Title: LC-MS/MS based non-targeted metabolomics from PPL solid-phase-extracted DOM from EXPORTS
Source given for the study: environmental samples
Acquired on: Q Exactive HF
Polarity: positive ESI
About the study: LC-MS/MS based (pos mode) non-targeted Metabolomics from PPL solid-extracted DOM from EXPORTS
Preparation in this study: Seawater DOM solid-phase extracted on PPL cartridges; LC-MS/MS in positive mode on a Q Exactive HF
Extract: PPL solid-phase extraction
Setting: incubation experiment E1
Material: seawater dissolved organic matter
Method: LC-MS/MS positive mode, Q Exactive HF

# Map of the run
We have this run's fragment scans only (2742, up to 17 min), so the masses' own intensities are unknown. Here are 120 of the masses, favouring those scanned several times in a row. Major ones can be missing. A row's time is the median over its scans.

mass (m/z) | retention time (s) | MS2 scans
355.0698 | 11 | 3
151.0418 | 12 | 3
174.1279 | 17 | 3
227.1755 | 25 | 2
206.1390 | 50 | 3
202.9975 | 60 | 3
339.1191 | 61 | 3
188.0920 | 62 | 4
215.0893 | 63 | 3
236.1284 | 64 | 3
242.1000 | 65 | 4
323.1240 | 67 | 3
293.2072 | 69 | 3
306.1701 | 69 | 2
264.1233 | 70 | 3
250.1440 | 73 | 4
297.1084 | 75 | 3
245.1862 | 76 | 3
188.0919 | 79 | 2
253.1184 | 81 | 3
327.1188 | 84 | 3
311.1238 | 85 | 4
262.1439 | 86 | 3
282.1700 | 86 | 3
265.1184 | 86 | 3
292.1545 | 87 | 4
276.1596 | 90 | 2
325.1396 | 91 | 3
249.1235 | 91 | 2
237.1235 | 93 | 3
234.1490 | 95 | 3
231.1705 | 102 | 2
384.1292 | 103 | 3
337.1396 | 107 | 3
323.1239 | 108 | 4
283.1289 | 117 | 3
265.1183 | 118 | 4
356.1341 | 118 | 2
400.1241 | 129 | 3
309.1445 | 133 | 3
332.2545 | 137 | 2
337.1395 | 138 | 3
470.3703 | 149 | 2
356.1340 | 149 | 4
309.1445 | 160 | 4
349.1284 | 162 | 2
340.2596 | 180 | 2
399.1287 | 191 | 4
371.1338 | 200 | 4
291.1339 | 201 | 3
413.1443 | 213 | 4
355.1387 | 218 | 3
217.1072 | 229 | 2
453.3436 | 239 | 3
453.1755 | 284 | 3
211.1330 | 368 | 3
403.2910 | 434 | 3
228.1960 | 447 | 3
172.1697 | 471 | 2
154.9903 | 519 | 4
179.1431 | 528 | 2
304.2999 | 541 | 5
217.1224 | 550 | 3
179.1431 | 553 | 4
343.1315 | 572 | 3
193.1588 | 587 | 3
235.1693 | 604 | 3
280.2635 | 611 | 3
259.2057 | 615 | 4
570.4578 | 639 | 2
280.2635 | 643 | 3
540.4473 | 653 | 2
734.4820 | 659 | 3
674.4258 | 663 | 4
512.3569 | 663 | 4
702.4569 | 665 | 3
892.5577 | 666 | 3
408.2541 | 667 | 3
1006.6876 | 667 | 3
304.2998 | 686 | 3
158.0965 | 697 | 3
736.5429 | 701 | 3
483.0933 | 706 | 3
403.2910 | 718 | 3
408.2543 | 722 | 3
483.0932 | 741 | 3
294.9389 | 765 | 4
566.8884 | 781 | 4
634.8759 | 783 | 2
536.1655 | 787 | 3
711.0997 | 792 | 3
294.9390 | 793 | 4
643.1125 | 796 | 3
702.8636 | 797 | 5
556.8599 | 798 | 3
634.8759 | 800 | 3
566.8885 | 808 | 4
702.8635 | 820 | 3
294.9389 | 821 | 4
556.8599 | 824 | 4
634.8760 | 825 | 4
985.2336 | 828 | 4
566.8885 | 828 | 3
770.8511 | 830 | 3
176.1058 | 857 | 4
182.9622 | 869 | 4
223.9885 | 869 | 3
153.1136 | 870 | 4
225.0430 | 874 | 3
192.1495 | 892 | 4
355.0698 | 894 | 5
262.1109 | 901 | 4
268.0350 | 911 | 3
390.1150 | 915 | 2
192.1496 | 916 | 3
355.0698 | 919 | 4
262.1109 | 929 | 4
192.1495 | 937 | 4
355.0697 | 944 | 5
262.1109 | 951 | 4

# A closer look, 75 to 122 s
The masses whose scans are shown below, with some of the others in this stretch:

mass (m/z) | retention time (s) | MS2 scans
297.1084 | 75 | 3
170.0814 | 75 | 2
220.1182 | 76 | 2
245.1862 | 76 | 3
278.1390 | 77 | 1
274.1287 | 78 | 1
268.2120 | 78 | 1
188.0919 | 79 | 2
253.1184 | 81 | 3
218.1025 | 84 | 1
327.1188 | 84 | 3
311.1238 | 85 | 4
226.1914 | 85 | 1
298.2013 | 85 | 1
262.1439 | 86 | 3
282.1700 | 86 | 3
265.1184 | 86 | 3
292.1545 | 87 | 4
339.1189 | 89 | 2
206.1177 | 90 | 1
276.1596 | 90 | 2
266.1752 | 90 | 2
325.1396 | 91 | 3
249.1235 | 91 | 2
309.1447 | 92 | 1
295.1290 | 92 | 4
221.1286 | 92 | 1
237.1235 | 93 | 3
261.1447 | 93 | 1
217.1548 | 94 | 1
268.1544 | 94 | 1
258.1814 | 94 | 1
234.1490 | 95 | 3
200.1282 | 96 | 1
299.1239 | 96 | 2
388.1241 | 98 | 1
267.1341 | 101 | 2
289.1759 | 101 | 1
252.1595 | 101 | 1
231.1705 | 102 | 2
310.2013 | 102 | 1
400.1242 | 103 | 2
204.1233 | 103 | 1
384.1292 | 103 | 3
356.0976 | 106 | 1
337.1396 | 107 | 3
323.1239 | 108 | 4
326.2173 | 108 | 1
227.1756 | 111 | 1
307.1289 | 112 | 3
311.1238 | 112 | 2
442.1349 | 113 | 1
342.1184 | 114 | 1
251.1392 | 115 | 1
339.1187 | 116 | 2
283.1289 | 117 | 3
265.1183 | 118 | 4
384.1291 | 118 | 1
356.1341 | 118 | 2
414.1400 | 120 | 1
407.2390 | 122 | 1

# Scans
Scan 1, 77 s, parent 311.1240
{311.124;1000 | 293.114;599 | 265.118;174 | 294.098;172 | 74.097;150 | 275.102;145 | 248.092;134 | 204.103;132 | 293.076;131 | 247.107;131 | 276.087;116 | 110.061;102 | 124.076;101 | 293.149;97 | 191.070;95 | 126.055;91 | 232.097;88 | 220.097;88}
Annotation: Fragments: 294.098 C14H16NO6+, 293.114 C14H17N2O5+. C14H19N2O6+; most likely C14H18N2O6 as [M+H]+. No structure assigned. (p = 0.84)

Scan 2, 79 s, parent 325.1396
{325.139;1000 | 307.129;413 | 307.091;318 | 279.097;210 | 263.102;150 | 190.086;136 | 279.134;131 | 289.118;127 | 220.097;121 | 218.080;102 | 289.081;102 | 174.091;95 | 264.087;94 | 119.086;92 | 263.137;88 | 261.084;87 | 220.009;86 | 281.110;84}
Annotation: Fragments: 307.129 C15H19N2O5+, 289.118 C15H17N2O4+, 279.134 C14H19N2O4+, 190.086 C11H12NO2+. Ion formula C15H21N2O6+; adduct and structure open. (p = 0.91).
Structure candidates for C15H20N2O6 [M+H]+, most likely first: CCOC(=O)N(C)CCc1cc2c(c(OC)c1C=NO)OCO2: 0.14; CC(C)(C)c1cc(N(CCC(=O)O)C(N)=O)cc(C(=O)O)c1O: 0.05; Quinoxalinedione + 2Methyl +, Cc1cc2[nH]c(=O)c(=O)n(CC(O)C(O)C(O)CO)c2cc1C: 0.04; something else: 0.77

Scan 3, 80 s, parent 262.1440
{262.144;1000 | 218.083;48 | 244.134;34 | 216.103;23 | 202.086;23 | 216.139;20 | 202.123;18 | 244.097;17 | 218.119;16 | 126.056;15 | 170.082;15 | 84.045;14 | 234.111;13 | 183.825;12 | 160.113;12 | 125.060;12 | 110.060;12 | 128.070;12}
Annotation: C15H20NO3+; most likely C15H19NO3 as [M+H]+. No structure assigned. (p = 0.85).
Structure candidates for C15H19NO3 [M+H]+, most likely first: CCN(CC)c1ccc2c(C)c(CO)c(=O)oc2c1: 0.38; 7-(diethylamino)-4-(1-hydroxyethyl)chromen-2-one, CCN(CC)c1ccc2c(C(C)O)cc(=O)oc2c1: 0.07; something else: 0.55

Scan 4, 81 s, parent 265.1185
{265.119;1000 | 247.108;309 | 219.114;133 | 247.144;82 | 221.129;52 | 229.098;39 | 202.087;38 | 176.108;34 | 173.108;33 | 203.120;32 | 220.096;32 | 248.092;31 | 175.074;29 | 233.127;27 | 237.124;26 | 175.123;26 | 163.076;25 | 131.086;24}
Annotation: Ion formula C13H17N2O4+; adduct and structure open. (p = 0.99)

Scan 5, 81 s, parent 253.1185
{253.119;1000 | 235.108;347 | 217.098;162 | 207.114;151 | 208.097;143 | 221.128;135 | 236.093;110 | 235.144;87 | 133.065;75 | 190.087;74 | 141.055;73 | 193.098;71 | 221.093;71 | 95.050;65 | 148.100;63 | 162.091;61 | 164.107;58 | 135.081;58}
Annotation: C12H17N2O4+; most likely C12H16N2O4 as [M+H]+. No structure assigned. (p = 0.72)

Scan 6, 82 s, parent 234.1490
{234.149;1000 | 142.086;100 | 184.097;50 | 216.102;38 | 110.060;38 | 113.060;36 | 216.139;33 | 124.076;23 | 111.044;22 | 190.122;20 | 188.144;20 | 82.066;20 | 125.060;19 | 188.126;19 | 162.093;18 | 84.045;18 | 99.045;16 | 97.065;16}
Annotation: Ion formula C14H20NO2+; adduct and structure open. (p = 0.97)

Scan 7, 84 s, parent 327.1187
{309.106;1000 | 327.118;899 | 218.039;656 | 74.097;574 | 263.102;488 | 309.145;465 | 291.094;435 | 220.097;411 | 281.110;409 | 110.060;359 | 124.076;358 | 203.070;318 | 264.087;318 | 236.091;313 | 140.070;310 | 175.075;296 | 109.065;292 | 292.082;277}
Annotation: Fragments: 220.097 C12H14NO3+, 74.097 C4H12N+. Ion formula probably C14H19N2O7+. (p = 0.60).
Structure candidates for C14H18N2O7 [M+H]+, most likely first: Humilixanthin, O=C(O)C1=CC(=CC=NC(CCCO)C(=O)O)CC(C(=O)O)N1: 0.20; something else: 0.80

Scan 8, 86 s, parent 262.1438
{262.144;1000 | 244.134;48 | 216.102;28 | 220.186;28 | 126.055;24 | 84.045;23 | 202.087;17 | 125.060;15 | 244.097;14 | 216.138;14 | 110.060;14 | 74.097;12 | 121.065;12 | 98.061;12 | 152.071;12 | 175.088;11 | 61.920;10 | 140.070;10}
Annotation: Ion formula C15H20NO3+; adduct and structure open. (p = 0.98)

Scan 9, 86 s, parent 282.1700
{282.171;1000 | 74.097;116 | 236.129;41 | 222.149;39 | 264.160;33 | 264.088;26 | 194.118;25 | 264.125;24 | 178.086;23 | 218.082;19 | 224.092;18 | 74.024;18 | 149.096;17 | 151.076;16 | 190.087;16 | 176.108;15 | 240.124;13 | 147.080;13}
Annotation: Fragment formulas: 264.160 C15H22NO3+, 236.129 C13H18NO3+, 222.149 C13H20NO2+, 194.118 C11H16NO2+, 178.086 C10H12NO2+, 74.097 C4H12N+. C15H24NO4+; most likely C15H23NO4 as [M+H]+. No structure assigned. (p = 0.78)

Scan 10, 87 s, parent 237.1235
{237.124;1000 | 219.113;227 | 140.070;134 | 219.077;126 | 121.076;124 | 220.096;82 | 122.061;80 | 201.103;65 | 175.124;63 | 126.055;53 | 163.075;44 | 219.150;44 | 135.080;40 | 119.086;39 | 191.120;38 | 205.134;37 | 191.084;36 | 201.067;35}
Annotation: Assigned product ions: 219.113 C12H15N2O2+, 140.070 C7H10NO2+. Ion formula C12H17N2O3+; adduct and structure open. (p = 0.99)

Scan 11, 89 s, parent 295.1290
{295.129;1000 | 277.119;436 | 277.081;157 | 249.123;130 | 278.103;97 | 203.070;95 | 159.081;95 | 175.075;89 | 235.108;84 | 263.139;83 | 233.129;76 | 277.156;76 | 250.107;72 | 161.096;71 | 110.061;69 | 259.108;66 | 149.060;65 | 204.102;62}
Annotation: Ion formula C14H19N2O5+; adduct and structure open. (p = 0.99)

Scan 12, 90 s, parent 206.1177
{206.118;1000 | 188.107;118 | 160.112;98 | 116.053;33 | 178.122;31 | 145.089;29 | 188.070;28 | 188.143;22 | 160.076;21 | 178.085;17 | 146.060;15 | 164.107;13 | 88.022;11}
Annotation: Assigned ions: 188.107 C12H14NO+, 178.122 C11H16NO+, 160.112 C11H14N+. Ion formula C12H16NO2+; adduct and structure open. (p = 0.97)

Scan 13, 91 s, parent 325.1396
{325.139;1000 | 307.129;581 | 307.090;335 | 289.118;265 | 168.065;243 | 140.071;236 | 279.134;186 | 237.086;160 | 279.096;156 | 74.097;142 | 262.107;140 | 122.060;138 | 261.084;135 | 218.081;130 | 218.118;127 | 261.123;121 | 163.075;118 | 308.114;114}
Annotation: Ion formula C15H21N2O6+; adduct and structure open. (p = 0.94)

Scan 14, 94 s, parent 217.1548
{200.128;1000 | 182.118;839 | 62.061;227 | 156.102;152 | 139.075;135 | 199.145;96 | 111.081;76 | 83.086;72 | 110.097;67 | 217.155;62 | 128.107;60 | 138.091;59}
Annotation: C10H21N2O3+; most likely C10H20N2O3 as [M+H]+. No structure assigned. (p = 0.94).
Structure candidates for C10H20N2O3 [M+H]+, most likely first: N'-(2-hydroxyethyl)octanediamide, NC(=O)CCCCCCC(=O)NCCO: 0.10; something else: 0.90

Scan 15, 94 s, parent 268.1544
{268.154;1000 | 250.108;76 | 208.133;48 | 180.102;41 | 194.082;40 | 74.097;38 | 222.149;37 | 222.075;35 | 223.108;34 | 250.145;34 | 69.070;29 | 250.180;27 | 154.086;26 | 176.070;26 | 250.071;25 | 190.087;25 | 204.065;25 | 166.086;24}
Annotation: C14H22NO4+; most likely C14H21NO4 as [M+H]+. No structure assigned. (p = 0.76)

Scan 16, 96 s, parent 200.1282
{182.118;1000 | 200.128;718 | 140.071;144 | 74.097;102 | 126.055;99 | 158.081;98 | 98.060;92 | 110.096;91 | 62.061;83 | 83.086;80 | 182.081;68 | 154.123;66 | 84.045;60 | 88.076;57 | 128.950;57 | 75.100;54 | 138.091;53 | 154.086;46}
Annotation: Elutes with scan 14, and the two masses fit one molecule, C10H20N2O3, as [M+H]+ there and [M+H-NH3]+ here. That would make the ion C10H18NO3+.

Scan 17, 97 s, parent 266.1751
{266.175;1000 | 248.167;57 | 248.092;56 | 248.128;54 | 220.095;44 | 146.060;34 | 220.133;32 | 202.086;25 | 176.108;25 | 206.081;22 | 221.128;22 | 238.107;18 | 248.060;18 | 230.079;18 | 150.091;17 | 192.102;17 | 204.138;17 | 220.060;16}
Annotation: Assigned ions: 220.133 C13H18NO2+, 176.108 C11H14NO+, 150.091 C9H12NO+, 146.060 C9H8NO+. Ion formula C15H24NO3+; adduct and structure open.

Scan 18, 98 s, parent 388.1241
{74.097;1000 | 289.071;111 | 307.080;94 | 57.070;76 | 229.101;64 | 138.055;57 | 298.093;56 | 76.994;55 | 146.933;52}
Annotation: Ion formula probably C16H22NO10+. Another ion of the same compound would help confirm this. (p = 0.80)

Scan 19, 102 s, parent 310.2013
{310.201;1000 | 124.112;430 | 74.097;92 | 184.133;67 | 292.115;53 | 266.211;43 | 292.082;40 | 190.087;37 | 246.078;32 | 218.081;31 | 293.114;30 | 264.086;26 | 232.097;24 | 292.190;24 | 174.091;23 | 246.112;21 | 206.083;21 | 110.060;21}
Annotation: Ion formula C17H28NO4+; adduct and structure open. (p = 0.98)

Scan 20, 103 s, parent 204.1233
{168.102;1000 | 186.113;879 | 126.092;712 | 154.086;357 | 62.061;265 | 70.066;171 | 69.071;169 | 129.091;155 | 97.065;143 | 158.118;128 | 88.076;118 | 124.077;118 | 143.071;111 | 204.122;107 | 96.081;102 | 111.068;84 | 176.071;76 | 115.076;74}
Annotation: Ion formula C9H18NO4+; adduct and structure open. (p = 1.00)

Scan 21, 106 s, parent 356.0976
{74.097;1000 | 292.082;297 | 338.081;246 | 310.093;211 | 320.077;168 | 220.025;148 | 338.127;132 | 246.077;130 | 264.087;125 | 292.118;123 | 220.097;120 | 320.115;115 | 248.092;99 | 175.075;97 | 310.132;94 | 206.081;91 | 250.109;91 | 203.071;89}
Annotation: C15H18NO9+; most likely C15H17NO9 as [M+H]+. No structure assigned. (p = 0.93).
Structure candidates for C15H17NO9 [M+H]+, most likely first: O=C(O)CC(O)(CC(=O)NC(Cc1ccc(O)cc1)C(=O)O)C(=O)O (in silico): 0.11; O=C(O)CC(O)(CC(=O)O)C(=O)NC(Cc1ccc(O)cc1)C(=O)O (in silico): 0.07; C=C(OC1C=CC=C(C(=O)O)C1O)C(=O)NC(CCC(=O)O)C(=O)O: 0.03; something else: 0.79

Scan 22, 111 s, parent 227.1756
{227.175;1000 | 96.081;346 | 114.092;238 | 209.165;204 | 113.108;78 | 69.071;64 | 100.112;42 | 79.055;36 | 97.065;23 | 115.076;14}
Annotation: Ion formula C12H23N2O2+; adduct and structure open. (p = 0.99)

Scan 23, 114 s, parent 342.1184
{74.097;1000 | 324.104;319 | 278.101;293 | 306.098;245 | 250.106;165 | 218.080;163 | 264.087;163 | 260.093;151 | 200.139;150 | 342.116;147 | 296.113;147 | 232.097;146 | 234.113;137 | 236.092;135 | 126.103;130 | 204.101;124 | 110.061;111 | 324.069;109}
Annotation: Ion formula C15H20NO8+; adduct and structure open. (p = 0.98)

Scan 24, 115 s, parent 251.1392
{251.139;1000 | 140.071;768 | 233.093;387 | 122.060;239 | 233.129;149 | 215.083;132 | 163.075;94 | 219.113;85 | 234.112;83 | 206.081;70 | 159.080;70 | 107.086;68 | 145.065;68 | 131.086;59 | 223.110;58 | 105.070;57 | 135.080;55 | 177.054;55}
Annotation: Ion formula C13H19N2O3+; adduct and structure open. (p = 0.99)

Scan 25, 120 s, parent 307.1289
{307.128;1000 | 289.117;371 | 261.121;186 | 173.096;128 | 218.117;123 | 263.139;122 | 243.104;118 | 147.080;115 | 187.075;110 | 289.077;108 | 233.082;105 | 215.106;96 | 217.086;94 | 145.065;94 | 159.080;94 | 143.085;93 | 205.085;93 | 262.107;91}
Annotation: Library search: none. No formula scored well. Mass differences fit CH3NO to 262.107.

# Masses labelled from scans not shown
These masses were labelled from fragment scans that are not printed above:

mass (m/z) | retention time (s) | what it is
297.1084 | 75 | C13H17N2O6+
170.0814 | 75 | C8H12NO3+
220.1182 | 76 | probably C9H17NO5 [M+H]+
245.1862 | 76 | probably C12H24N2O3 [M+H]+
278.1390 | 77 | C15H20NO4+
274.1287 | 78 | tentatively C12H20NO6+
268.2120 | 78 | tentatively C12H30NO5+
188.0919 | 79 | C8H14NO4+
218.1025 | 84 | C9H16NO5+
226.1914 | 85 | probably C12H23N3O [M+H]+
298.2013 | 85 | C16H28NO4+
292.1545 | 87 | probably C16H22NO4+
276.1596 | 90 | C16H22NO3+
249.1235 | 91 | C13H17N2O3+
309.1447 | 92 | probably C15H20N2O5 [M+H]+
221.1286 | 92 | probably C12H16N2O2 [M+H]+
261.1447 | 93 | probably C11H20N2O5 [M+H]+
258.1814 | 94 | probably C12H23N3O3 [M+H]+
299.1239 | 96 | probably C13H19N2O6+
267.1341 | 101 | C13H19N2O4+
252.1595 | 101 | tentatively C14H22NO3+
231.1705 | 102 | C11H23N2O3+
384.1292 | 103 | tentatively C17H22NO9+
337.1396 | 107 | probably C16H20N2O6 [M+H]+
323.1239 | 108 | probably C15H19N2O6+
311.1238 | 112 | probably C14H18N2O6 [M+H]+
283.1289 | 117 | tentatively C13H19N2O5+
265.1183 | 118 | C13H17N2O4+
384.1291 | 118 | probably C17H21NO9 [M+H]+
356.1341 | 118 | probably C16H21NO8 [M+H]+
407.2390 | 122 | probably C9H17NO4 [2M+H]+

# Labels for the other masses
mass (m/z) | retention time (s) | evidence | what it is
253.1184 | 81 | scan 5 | probably C12H16N2O4 [M+H]+
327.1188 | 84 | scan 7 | tentatively C14H19N2O7+
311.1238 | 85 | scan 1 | probably C14H18N2O6 [M+H]+
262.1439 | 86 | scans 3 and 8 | probably C15H19NO3 [M+H]+
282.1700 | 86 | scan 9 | probably C15H23NO4 [M+H]+
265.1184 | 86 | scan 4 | C13H17N2O4+
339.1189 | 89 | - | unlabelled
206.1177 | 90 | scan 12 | C12H16NO2+
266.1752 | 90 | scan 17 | probably C15H24NO3+
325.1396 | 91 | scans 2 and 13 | C15H21N2O6+
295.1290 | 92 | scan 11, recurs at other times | C14H19N2O5+ (perhaps background, or a peak's tail)
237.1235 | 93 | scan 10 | C12H17N2O3+
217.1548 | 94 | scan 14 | probably C10H20N2O3 [M+H]+
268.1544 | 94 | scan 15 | probably C14H21NO4 [M+H]+
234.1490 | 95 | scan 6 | C14H20NO2+
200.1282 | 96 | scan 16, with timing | probably [M+H-NH3]+ of the molecule that gives 217.1548 (C10H20N2O3)
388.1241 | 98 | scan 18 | tentatively C16H22NO10+
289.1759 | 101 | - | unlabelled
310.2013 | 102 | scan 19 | C17H28NO4+
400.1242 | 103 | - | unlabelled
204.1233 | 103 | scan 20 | C9H18NO4+
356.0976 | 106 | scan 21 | probably C15H17NO9 [M+H]+
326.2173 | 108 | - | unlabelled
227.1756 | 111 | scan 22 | C12H23N2O2+
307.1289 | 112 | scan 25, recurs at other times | unlabelled (perhaps background, or a peak's tail)
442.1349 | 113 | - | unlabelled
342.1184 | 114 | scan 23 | C15H20NO8+
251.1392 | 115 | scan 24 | C13H19N2O3+
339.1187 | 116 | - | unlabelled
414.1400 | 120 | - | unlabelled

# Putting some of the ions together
- At 94 s, 2 masses probably come from one molecule, C10H20N2O3: 217.1548 [M+H]+ and 200.1282 [M+H-NH3]+.